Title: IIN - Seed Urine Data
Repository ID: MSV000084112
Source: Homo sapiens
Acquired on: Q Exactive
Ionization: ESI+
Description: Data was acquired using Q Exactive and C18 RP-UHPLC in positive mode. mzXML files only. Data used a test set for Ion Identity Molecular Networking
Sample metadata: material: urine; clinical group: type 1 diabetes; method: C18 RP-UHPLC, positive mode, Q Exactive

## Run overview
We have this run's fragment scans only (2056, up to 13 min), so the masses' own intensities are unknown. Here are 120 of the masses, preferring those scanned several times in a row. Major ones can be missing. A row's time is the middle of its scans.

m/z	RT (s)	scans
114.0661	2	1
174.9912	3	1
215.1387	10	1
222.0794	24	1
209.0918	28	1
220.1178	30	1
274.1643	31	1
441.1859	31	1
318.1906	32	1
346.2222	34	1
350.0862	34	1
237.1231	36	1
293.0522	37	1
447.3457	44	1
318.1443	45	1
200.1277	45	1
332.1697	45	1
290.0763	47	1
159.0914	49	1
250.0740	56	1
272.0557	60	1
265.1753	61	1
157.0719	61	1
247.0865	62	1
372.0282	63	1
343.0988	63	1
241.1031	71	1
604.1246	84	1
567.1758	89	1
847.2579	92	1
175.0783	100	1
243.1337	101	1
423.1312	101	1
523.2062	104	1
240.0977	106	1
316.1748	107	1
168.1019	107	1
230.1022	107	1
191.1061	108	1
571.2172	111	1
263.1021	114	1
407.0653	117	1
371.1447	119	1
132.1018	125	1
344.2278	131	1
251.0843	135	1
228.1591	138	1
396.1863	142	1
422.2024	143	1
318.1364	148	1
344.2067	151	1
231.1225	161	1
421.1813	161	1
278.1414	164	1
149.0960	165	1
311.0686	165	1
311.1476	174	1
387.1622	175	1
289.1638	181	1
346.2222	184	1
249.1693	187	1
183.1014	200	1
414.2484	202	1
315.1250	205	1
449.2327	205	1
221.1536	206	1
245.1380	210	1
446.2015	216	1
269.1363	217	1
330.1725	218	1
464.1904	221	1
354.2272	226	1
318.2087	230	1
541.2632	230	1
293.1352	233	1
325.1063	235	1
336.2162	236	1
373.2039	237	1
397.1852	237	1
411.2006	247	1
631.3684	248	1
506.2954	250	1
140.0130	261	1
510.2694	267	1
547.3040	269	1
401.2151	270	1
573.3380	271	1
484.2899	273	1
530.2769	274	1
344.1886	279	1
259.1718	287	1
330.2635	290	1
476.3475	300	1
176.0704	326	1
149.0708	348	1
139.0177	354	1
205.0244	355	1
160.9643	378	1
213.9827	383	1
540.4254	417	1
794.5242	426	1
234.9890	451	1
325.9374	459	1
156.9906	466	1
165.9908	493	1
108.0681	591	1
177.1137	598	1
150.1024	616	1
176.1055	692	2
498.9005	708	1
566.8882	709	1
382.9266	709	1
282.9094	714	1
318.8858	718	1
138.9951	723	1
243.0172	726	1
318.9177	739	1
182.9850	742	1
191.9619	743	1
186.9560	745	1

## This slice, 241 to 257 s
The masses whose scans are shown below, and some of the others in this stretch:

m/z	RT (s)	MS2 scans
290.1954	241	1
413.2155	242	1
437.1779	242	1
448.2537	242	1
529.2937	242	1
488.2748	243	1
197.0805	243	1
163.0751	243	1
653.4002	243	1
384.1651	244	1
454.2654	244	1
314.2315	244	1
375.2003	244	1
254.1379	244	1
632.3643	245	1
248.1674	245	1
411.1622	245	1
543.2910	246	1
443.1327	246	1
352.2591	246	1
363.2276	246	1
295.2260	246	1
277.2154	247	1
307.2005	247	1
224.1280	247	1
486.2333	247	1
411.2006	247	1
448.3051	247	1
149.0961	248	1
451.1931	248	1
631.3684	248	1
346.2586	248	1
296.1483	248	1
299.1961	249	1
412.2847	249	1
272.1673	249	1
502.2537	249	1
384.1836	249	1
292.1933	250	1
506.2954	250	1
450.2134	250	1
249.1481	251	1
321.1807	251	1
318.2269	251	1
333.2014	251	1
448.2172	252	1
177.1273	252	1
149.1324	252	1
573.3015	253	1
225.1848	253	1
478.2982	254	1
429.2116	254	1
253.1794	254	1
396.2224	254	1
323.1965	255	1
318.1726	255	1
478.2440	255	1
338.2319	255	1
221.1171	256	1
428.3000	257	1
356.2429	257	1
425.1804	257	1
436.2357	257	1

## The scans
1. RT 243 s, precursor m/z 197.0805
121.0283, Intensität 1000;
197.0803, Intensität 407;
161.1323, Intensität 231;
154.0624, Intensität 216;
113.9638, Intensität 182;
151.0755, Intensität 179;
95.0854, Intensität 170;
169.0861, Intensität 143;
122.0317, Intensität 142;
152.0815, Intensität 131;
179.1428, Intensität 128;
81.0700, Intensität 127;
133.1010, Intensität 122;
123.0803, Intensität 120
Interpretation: C10H13O4+; most likely C10H12O4 as [M+H]+. No structure assigned. (p = 0.91).
Assigned peaks: 81.0700 C6H9+; 95.0854 C7H11+; 121.0283 C7H5O2+; 123.0803 C8H11O+; 151.0755 C9H11O2+; 154.0624 C8H10O3+•; 169.0861 C9H13O3+; 197.0803 C10H13O4+ (precursor)

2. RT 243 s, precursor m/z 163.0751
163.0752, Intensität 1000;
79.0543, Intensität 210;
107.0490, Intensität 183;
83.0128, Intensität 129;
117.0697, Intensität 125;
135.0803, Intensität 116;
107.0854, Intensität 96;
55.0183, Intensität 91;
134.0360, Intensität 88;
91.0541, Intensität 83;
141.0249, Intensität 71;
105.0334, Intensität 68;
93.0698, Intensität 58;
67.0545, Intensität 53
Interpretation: Composition C10H11O2+; not identified further. (p = 1.00).
Assigned peaks: 55.0183 C3H3O+; 67.0545 C5H7+; 79.0543 C6H7+; 83.0128 C4H3O2+; 91.0541 C7H7+; 93.0698 C7H9+; 105.0334 C7H5O+; 107.0490 C7H7O+; 107.0854 C8H11+; 117.0697 C9H9+; 134.0360 C8H6O2+•; 135.0803 C9H11O+; 163.0752 C10H11O2+ (precursor)

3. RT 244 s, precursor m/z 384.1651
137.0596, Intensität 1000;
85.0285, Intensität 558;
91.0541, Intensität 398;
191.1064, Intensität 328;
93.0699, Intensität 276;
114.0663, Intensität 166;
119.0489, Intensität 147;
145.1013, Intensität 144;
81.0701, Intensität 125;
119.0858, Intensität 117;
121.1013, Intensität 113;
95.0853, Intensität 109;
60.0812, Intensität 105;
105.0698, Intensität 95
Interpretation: C18H26NO8+; most likely C18H22O8 as [M+NH4]+. No structure assigned. (p = 0.92).
Assigned peaks: 81.0701 C6H9+; 85.0285 C4H5O2+; 91.0541 C7H7+; 93.0699 C7H9+; 95.0853 C7H11+; 105.0698 C8H9+; 119.0489 C8H7O+; 119.0858 C9H11+; 121.1013 C9H13+; 137.0596 C8H9O2+; 145.1013 C11H13+; 191.1064 C12H15O2+

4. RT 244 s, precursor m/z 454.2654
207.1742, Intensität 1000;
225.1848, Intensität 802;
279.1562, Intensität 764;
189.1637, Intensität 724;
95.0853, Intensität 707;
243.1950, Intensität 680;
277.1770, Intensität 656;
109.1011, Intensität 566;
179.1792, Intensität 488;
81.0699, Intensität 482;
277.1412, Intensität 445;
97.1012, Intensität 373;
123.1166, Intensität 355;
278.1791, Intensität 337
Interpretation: Composition C20H40NO10+; not identified further. (p = 0.99). Class: Fatty Acyls.
Assigned peaks: 81.0699 C6H9+; 95.0853 C7H11+; 97.1012 C7H13+; 109.1011 C8H13+; 123.1166 C9H15+; 179.1792 C13H23+; 189.1637 C14H21+; 207.1742 C14H23O+; 225.1848 C14H25O2+; 243.1950 C14H27O3+

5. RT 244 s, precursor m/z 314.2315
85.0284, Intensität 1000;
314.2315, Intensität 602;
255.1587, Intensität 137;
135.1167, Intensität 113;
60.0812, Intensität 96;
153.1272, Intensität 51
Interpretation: [M]+ of CAR 10:1, C17H32NO4; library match, given at the level the spectrum supports. (acylcarnitine).
Assigned peaks: 60.0812 C3H10N+; 85.0284 C4H5O2+; 135.1167 C10H15+; 153.1272 C10H17O+; 255.1587 C14H23O4+; 314.2315 C17H32NO4+ (precursor)

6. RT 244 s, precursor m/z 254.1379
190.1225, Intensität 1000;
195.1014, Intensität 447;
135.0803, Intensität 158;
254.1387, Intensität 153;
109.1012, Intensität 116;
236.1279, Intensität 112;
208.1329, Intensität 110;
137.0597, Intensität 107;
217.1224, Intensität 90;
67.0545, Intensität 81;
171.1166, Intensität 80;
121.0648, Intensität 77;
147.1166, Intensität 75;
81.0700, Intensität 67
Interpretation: C13H20NO4+; most likely C13H19NO4 as [M+H]+. No structure assigned. (p = 0.97).
Assigned peaks: 67.0545 C5H7+; 81.0700 C6H9+; 109.1012 C8H13+; 121.0648 C8H9O+; 135.0803 C9H11O+; 137.0597 C8H9O2+; 147.1166 C11H15+; 190.1225 C12H16NO+; 195.1014 C11H15O3+; 208.1329 C12H18NO2+; 236.1279 C13H18NO3+; 254.1387 C13H20NO4+ (precursor)

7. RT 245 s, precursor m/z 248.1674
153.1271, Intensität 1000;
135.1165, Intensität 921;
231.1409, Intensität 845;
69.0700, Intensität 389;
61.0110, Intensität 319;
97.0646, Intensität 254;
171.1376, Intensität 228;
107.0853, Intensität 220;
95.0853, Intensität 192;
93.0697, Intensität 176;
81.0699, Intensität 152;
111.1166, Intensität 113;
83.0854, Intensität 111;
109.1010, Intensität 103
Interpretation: Composition C12H26NO2S+; not identified further. (p = 0.98).
Assigned peaks: 61.0110 C2H5S+; 69.0700 C5H9+; 81.0699 C6H9+; 83.0854 C6H11+; 93.0697 C7H9+; 95.0853 C7H11+; 97.0646 C6H9O+; 107.0853 C8H11+; 109.1010 C8H13+; 111.1166 C8H15+; 135.1165 C10H15+; 153.1271 C10H17O+; 171.1376 C10H19O2+; 231.1409 C12H23O2S+

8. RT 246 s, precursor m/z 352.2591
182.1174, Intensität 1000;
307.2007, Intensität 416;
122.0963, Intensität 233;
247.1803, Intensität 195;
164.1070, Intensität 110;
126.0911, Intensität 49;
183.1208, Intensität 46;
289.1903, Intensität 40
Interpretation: Ion formula probably C19H34N3O3+. (p = 0.82).
Assigned peaks: 122.0963 C8H12N+; 126.0911 C7H12NO+; 164.1070 C10H14NO+; 182.1174 C10H16NO2+; 247.1803 C15H23N2O+; 289.1903 C17H25N2O2+; 307.2007 C17H27N2O3+

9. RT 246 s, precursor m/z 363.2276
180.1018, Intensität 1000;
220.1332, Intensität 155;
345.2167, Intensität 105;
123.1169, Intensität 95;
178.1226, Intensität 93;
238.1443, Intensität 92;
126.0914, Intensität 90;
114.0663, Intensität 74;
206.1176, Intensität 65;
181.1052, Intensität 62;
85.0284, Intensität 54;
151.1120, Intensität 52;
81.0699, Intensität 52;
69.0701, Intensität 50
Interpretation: Best formula C20H30N2O4 as [M+H]+; not identified further.
Assigned peaks: 69.0701 C5H9+; 81.0699 C6H9+; 85.0284 C4H5O2+; 123.1169 C9H15+; 126.0914 C7H12NO+; 151.1120 C10H15O+; 178.1226 C11H16NO+; 180.1018 C10H14NO2+; 206.1176 C12H16NO2+; 220.1332 C13H18NO2+; 238.1443 C13H20NO3+; 345.2167 C20H29N2O3+

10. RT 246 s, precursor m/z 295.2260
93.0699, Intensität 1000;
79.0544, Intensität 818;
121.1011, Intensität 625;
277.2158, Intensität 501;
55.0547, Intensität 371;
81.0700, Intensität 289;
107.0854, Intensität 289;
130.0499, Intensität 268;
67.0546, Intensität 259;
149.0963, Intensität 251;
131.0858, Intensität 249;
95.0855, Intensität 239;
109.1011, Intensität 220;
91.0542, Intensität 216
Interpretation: Composition C18H31O3+; not identified further. (p = 1.00).
Assigned peaks: 55.0547 C4H7+; 67.0546 C5H7+; 79.0544 C6H7+; 81.0700 C6H9+; 91.0542 C7H7+; 93.0699 C7H9+; 95.0855 C7H11+; 107.0854 C8H11+; 109.1011 C8H13+; 121.1011 C9H13+; 131.0858 C10H11+; 149.0963 C10H13O+; 277.2158 C18H29O2+

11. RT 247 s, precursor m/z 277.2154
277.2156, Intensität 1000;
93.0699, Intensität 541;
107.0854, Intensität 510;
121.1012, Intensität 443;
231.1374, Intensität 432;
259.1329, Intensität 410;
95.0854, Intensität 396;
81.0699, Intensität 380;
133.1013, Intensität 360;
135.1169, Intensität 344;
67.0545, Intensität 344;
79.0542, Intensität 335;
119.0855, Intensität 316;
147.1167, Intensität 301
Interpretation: Composition C18H29O2+; not identified further. (p = 1.00).
Assigned peaks: 67.0545 C5H7+; 79.0542 C6H7+; 81.0699 C6H9+; 93.0699 C7H9+; 95.0854 C7H11+; 107.0854 C8H11+; 119.0855 C9H11+; 121.1012 C9H13+; 133.1013 C10H13+; 135.1169 C10H15+; 147.1167 C11H15+; 277.2156 C18H29O2+ (precursor)

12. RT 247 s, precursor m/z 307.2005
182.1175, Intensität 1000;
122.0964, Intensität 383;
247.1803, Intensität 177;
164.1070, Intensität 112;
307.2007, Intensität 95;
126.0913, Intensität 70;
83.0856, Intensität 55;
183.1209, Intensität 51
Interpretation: Ion formula probably C17H27N2O3+. (p = 0.51).
Assigned peaks: 83.0856 C6H11+; 122.0964 C8H12N+; 126.0913 C7H12NO+; 164.1070 C10H14NO+; 182.1175 C10H16NO2+; 247.1803 C15H23N2O+; 307.2007 C17H27N2O3+ (precursor)

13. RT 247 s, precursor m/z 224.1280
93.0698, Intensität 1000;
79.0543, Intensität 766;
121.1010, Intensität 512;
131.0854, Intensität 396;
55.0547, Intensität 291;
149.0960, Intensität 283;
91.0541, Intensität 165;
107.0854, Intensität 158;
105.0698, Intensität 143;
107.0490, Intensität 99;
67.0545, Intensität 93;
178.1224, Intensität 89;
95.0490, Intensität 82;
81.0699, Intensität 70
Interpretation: Composition C12H18NO3+; not identified further. (p = 1.00). Class: Carboxylic acids and derivatives.
Assigned peaks: 55.0547 C4H7+; 67.0545 C5H7+; 79.0543 C6H7+; 81.0699 C6H9+; 91.0541 C7H7+; 93.0698 C7H9+; 95.0490 C6H7O+; 105.0698 C8H9+; 107.0490 C7H7O+; 107.0854 C8H11+; 121.1010 C9H13+; 131.0854 C10H11+; 149.0960 C10H13O+; 178.1224 C11H16NO+

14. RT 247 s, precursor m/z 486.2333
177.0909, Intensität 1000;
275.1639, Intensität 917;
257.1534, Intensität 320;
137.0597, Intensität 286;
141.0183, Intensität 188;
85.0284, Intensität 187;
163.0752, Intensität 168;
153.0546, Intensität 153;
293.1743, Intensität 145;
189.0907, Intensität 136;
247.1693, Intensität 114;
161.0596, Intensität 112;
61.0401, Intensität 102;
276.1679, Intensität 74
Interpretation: C23H36NO10+; most likely C23H32O10 as [M+NH4]+. No structure assigned. (p = 0.96).
Assigned peaks: 85.0284 C4H5O2+; 137.0597 C8H9O2+; 141.0183 C6H5O4+; 153.0546 C8H9O3+; 161.0596 C10H9O2+; 163.0752 C10H11O2+; 177.0909 C11H13O2+; 189.0907 C12H13O2+; 247.1693 C16H23O2+; 257.1534 C17H21O2+; 275.1639 C17H23O3+; 293.1743 C17H25O4+

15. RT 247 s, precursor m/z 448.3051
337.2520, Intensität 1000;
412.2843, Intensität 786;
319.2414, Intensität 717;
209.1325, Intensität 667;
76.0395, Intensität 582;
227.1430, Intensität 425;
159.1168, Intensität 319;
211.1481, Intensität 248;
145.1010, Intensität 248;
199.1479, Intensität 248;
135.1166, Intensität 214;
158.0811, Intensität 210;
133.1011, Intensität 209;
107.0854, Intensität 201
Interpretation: Neutral formula C26H43NO6 ([M+H-H2O]+); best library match glycocholic acid, SMILES CC(CCC(O)=NCC(=O)O)C1CCC2C3C(O)CC4CC(O)CCC4(C)C3CC(O)C12C. A positional isomer or stereoisomer could give the same spectrum. Compound class: Lipids and lipid-like molecules / Steroids and steroid derivatives.
Assigned peaks: 76.0395 C2H6NO2+; 107.0854 C8H11+; 133.1011 C10H13+; 135.1166 C10H15+; 145.1010 C11H13+; 158.0811 C7H12NO3+ from *C(C)CCC(O)=NCC(=O)O; 159.1168 C12H15+; 199.1479 C15H19+; 209.1325 C16H17+; 211.1481 C16H19+; 227.1430 C16H19O+; 319.2414 C24H31+; 337.2520 C24H33O+; 412.2843 C26H38NO3+

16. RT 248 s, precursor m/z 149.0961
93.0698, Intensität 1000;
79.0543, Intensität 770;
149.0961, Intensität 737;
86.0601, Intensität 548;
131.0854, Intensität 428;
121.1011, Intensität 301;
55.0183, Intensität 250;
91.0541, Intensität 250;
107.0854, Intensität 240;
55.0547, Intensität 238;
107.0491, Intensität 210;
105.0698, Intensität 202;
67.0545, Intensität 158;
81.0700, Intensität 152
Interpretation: Composition C10H13O+; not identified further. May be an in-source fragment. (p = 1.00).
Assigned peaks: 55.0183 C3H3O+; 55.0547 C4H7+; 67.0545 C5H7+; 79.0543 C6H7+; 81.0700 C6H9+; 91.0541 C7H7+; 93.0698 C7H9+; 105.0698 C8H9+; 107.0491 C7H7O+; 107.0854 C8H11+; 121.1011 C9H13+; 131.0854 C10H11+; 149.0961 C10H13O+ (precursor)

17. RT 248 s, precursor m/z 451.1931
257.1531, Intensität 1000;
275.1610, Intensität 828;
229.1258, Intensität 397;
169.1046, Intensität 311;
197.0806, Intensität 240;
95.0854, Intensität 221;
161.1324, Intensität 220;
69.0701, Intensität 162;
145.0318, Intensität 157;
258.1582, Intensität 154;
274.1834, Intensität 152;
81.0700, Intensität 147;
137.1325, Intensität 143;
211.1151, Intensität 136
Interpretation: C21H32NaO9+; most likely C21H32O9 as [M+Na]+. No structure assigned. (p = 0.93).
Assigned peaks: 69.0701 C5H9+; 81.0700 C6H9+; 95.0854 C7H11+; 137.1325 C10H17+; 161.1324 C12H17+; 197.0806 C10H13O4+; 257.1531 C17H21O2+; 275.1610 C15H24NaO3+

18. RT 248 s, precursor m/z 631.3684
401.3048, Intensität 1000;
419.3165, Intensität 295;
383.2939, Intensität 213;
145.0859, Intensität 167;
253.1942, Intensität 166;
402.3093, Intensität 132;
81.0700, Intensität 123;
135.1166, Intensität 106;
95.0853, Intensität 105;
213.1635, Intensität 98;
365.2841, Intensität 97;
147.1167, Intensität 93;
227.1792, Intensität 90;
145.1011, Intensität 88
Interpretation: C32H55O12+; most likely C32H54O12 as [M+H]+. No structure assigned. (p = 0.92). Class: Steroids and steroid derivatives.
Assigned peaks: 81.0700 C6H9+; 95.0853 C7H11+; 135.1166 C10H15+; 145.0859 C7H13O3+; 145.1011 C11H13+; 147.1167 C11H15+; 213.1635 C16H21+; 227.1792 C17H23+; 253.1942 C19H25+; 401.3048 C26H41O3+; 419.3165 C26H43O4+

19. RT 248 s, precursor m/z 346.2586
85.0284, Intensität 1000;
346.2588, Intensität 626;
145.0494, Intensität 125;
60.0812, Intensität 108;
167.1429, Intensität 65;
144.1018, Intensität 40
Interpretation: Fragments are those of a acylcarnitine. Mass fits CAR 11:0;O, C18H35NO5, as [M+H]+.
Assigned peaks: 60.0812 C3H10N+; 85.0284 C4H5O2+; 144.1018 C7H14NO2+; 145.0494 C6H9O4+; 167.1429 C11H19O+; 346.2588 C18H36NO5+ (precursor)

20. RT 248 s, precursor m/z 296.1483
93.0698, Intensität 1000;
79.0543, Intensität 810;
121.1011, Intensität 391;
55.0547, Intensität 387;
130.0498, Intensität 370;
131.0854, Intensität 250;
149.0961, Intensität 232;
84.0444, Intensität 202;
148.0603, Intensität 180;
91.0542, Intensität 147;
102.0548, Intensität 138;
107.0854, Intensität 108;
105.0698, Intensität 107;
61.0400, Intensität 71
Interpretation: C15H22NO5+; most likely C15H21NO5 as [M+H]+. No structure assigned. (p = 0.91). Class: Carboxylic acids and derivatives.
Assigned peaks: 55.0547 C4H7+; 79.0543 C6H7+; 84.0444 C4H6NO+; 91.0542 C7H7+; 93.0698 C7H9+; 102.0548 C4H8NO2+; 105.0698 C8H9+; 107.0854 C8H11+; 121.1011 C9H13+; 130.0498 C5H8NO3+; 131.0854 C10H11+; 148.0603 C5H10NO4+; 149.0961 C10H13O+

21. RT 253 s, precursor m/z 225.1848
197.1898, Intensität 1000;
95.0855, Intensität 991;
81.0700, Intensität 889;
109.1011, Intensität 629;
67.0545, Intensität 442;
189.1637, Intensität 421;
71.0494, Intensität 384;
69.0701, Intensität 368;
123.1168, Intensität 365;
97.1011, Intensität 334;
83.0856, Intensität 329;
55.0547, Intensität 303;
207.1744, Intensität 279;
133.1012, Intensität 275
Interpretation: Composition C14H25O2+; not identified further. (p = 1.00). Class: Fatty Acyls.
Assigned peaks: 55.0547 C4H7+; 67.0545 C5H7+; 69.0701 C5H9+; 71.0494 C4H7O+; 81.0700 C6H9+; 83.0856 C6H11+; 95.0855 C7H11+; 97.1011 C7H13+; 109.1011 C8H13+; 123.1168 C9H15+; 189.1637 C14H21+; 197.1898 C13H25O+; 207.1744 C14H23O+

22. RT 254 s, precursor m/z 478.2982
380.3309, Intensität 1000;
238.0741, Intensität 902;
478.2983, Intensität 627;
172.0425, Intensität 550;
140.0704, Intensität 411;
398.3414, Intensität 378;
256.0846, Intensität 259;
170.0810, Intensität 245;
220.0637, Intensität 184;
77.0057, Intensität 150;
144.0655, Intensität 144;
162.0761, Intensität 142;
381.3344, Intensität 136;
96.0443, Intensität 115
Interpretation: Ion formula probably C27H44NO4S+. This scan alone may not settle the call. (p = 0.81).
Assigned peaks: 77.0057 C2H5OS+; 96.0443 C5H6NO+; 140.0704 C7H10NO2+; 144.0655 C6H10NO3+; 162.0761 C6H12NO4+; 170.0810 C8H12NO3+; 172.0425 C7H10NO2S+; 220.0637 C8H14NO4S+; 380.3309 C27H42N+; 398.3414 C27H44NO+; 478.2983 C27H44NO4S+ (precursor)

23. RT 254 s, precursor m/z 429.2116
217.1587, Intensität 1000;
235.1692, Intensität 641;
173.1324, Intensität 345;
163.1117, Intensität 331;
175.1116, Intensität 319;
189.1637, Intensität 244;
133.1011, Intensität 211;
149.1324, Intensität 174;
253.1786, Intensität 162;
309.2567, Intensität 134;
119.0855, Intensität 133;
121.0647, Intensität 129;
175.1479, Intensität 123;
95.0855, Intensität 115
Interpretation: C21H33O9+; most likely C21H32O9 as [M+H]+. No structure assigned. (p = 0.97).
Assigned peaks: 95.0855 C7H11+; 119.0855 C9H11+; 121.0647 C8H9O+; 133.1011 C10H13+; 149.1324 C11H17+; 163.1117 C11H15O+; 173.1324 C13H17+; 175.1116 C12H15O+; 175.1479 C13H19+; 189.1637 C14H21+; 217.1587 C15H21O+; 235.1692 C15H23O2+; 253.1786 C15H25O3+

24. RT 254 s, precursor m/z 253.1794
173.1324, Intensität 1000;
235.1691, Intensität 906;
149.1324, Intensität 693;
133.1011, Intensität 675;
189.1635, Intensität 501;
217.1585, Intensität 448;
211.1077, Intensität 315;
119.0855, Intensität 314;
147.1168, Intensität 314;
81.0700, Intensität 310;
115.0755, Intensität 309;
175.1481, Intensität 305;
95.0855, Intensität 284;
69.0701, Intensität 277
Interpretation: Composition C15H25O3+; not identified further. (p = 1.00).
Assigned peaks: 69.0701 C5H9+; 81.0700 C6H9+; 95.0855 C7H11+; 115.0755 C6H11O2+; 119.0855 C9H11+; 133.1011 C10H13+; 147.1168 C11H15+; 149.1324 C11H17+; 173.1324 C13H17+; 175.1481 C13H19+; 189.1635 C14H21+; 217.1585 C15H21O+; 235.1691 C15H23O2+

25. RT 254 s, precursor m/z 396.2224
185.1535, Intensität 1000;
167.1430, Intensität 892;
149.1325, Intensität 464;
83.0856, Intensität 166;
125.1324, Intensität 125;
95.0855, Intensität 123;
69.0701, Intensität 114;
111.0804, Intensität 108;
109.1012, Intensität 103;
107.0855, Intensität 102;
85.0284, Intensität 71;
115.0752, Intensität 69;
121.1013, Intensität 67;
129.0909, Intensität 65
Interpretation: C17H34NO9+; most likely C17H30O9 as [M+NH4]+. No structure assigned. (p = 0.98).
Assigned peaks: 69.0701 C5H9+; 83.0856 C6H11+; 85.0284 C4H5O2+; 95.0855 C7H11+; 107.0855 C8H11+; 109.1012 C8H13+; 111.0804 C7H11O+; 115.0752 C6H11O2+; 121.1013 C9H13+; 125.1324 C9H17+; 129.0909 C7H13O2+; 149.1325 C11H17+; 167.1430 C11H19O+; 185.1535 C11H21O2+

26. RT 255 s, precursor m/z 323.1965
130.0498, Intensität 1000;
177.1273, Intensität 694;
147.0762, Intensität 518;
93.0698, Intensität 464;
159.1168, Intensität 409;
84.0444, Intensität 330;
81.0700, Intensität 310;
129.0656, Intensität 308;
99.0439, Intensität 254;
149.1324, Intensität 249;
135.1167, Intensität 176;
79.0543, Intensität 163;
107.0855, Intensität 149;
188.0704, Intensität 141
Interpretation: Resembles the [M+H]+ spectrum of FA 11:2 amide of glutamine (m/z 311.1965); the precursor differs by +C. Formula C17H26N2O4, [M+H]+. The scaffold is a hypothesis.
Assigned peaks: 79.0543 C6H7+; 81.0700 C6H9+; 84.0444 C4H6NO+; 93.0698 C7H9+; 107.0855 C8H11+; 129.0656 C5H9N2O2+; 130.0498 C5H8NO3+; 135.1167 C10H15+; 147.0762 C5H11N2O3+; 149.1324 C11H17+; 159.1168 C12H15+; 177.1273 C12H17O+

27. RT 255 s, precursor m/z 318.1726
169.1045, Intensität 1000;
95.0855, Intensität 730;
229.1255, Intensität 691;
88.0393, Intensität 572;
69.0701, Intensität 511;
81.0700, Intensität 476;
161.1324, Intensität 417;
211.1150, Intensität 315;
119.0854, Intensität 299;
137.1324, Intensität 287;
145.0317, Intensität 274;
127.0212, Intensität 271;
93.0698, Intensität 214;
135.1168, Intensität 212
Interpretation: Composition C15H28NO4S+; not identified further. (p = 0.98). Class: Carboxylic acids and derivatives.
Assigned peaks: 69.0701 C5H9+; 81.0700 C6H9+; 88.0393 C3H6NO2+; 93.0698 C7H9+; 95.0855 C7H11+; 119.0854 C9H11+; 127.0212 C6H7OS+; 135.1168 C10H15+; 137.1324 C10H17+; 145.0317 C6H9O2S+; 161.1324 C12H17+; 169.1045 C10H17S+; 211.1150 C12H19OS+; 229.1255 C12H21O2S+

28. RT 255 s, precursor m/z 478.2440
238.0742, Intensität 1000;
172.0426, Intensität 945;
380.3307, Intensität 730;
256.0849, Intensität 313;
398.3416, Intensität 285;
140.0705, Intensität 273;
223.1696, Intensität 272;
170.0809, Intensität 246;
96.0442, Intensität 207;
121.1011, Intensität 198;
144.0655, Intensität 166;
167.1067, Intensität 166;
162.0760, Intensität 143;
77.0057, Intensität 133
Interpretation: Fragments with one fitting formula: 170.0809 C8H12NO3+, 162.0760 C6H12NO4+, 144.0655 C6H10NO3+, 140.0705 C7H10NO2+, 121.1011 C9H13+, 96.0442 C5H6NO+. Formula: undetermined. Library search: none.

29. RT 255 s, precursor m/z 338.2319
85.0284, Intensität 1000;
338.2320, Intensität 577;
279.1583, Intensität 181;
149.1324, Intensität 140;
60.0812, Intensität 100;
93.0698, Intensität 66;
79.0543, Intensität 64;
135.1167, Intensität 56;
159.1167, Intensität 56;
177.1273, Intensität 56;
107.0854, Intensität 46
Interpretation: CAR 12:3, C19H31NO4, [M+H]+; acylcarnitine by its class-specific fragments.
Assigned peaks: 60.0812 C3H10N+; 79.0543 C6H7+; 85.0284 C4H5O2+; 93.0698 C7H9+; 107.0854 C8H11+; 135.1167 C10H15+; 149.1324 C11H17+; 159.1167 C12H15+; 177.1273 C12H17O+; 279.1583 C16H23O4+; 338.2320 C19H32NO4+ (precursor)

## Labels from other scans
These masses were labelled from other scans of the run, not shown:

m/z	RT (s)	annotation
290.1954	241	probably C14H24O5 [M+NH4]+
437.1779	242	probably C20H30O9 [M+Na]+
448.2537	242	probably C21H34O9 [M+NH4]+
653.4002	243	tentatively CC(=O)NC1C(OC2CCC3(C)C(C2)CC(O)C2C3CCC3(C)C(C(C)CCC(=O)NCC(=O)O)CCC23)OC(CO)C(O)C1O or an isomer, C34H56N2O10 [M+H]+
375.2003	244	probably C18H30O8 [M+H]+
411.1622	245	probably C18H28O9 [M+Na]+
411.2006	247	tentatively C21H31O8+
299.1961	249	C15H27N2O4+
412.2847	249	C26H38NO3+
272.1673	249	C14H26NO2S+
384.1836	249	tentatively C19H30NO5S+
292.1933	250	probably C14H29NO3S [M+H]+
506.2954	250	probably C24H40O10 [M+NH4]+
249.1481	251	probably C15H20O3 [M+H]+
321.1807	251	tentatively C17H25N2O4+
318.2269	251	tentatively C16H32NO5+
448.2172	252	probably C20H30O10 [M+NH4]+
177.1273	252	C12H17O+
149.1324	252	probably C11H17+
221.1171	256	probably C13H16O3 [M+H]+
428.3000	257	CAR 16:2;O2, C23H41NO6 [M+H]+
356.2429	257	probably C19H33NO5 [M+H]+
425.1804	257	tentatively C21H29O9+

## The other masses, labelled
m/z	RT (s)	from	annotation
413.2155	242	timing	probably [M+H-H2O]+ of the molecule that gives 448.2537 (C21H34O9)
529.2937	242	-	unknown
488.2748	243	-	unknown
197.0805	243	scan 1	probably C10H12O4 [M+H]+
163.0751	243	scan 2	C10H11O2+
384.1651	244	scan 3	probably C18H22O8 [M+NH4]+
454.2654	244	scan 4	C20H40NO10+
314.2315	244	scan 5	putatively CAR 10:1, C17H32NO4 [M]+
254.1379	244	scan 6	probably C13H19NO4 [M+H]+
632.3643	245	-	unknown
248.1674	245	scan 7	C12H26NO2S+
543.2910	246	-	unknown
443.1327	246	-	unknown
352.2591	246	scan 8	tentatively C19H34N3O3+
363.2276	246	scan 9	probably C20H30N2O4 [M+H]+
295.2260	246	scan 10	C18H31O3+
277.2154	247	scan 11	C18H29O2+
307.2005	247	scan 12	tentatively C17H27N2O3+
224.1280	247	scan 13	C12H18NO3+
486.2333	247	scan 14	probably C23H32O10 [M+NH4]+
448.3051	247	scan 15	putatively glycocholic acid, C26H43NO6 [M+H-H2O]+
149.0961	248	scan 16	C10H13O+
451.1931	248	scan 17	probably C21H32O9 [M+Na]+
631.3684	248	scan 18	probably C32H54O12 [M+H]+
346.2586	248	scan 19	CAR 11:0;O, C18H35NO5 [M+H]+
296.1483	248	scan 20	probably C15H21NO5 [M+H]+
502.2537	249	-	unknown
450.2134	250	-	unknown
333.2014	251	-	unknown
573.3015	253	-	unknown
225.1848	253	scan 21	C14H25O2+
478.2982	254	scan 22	tentatively C27H44NO4S+
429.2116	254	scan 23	probably C21H32O9 [M+H]+
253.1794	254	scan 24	C15H25O3+
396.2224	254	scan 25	probably C17H30O9 [M+NH4]+
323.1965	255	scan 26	probably C17H26N2O4 [M+H]+
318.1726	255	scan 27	C15H28NO4S+
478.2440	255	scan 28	unknown
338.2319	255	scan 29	CAR 12:3, C19H31NO4 [M+H]+
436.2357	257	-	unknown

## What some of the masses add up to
- At 242 s, 2 masses probably come from one molecule, C21H34O9: 448.2537 [M+NH4]+ and 413.2155 [M+H-H2O]+.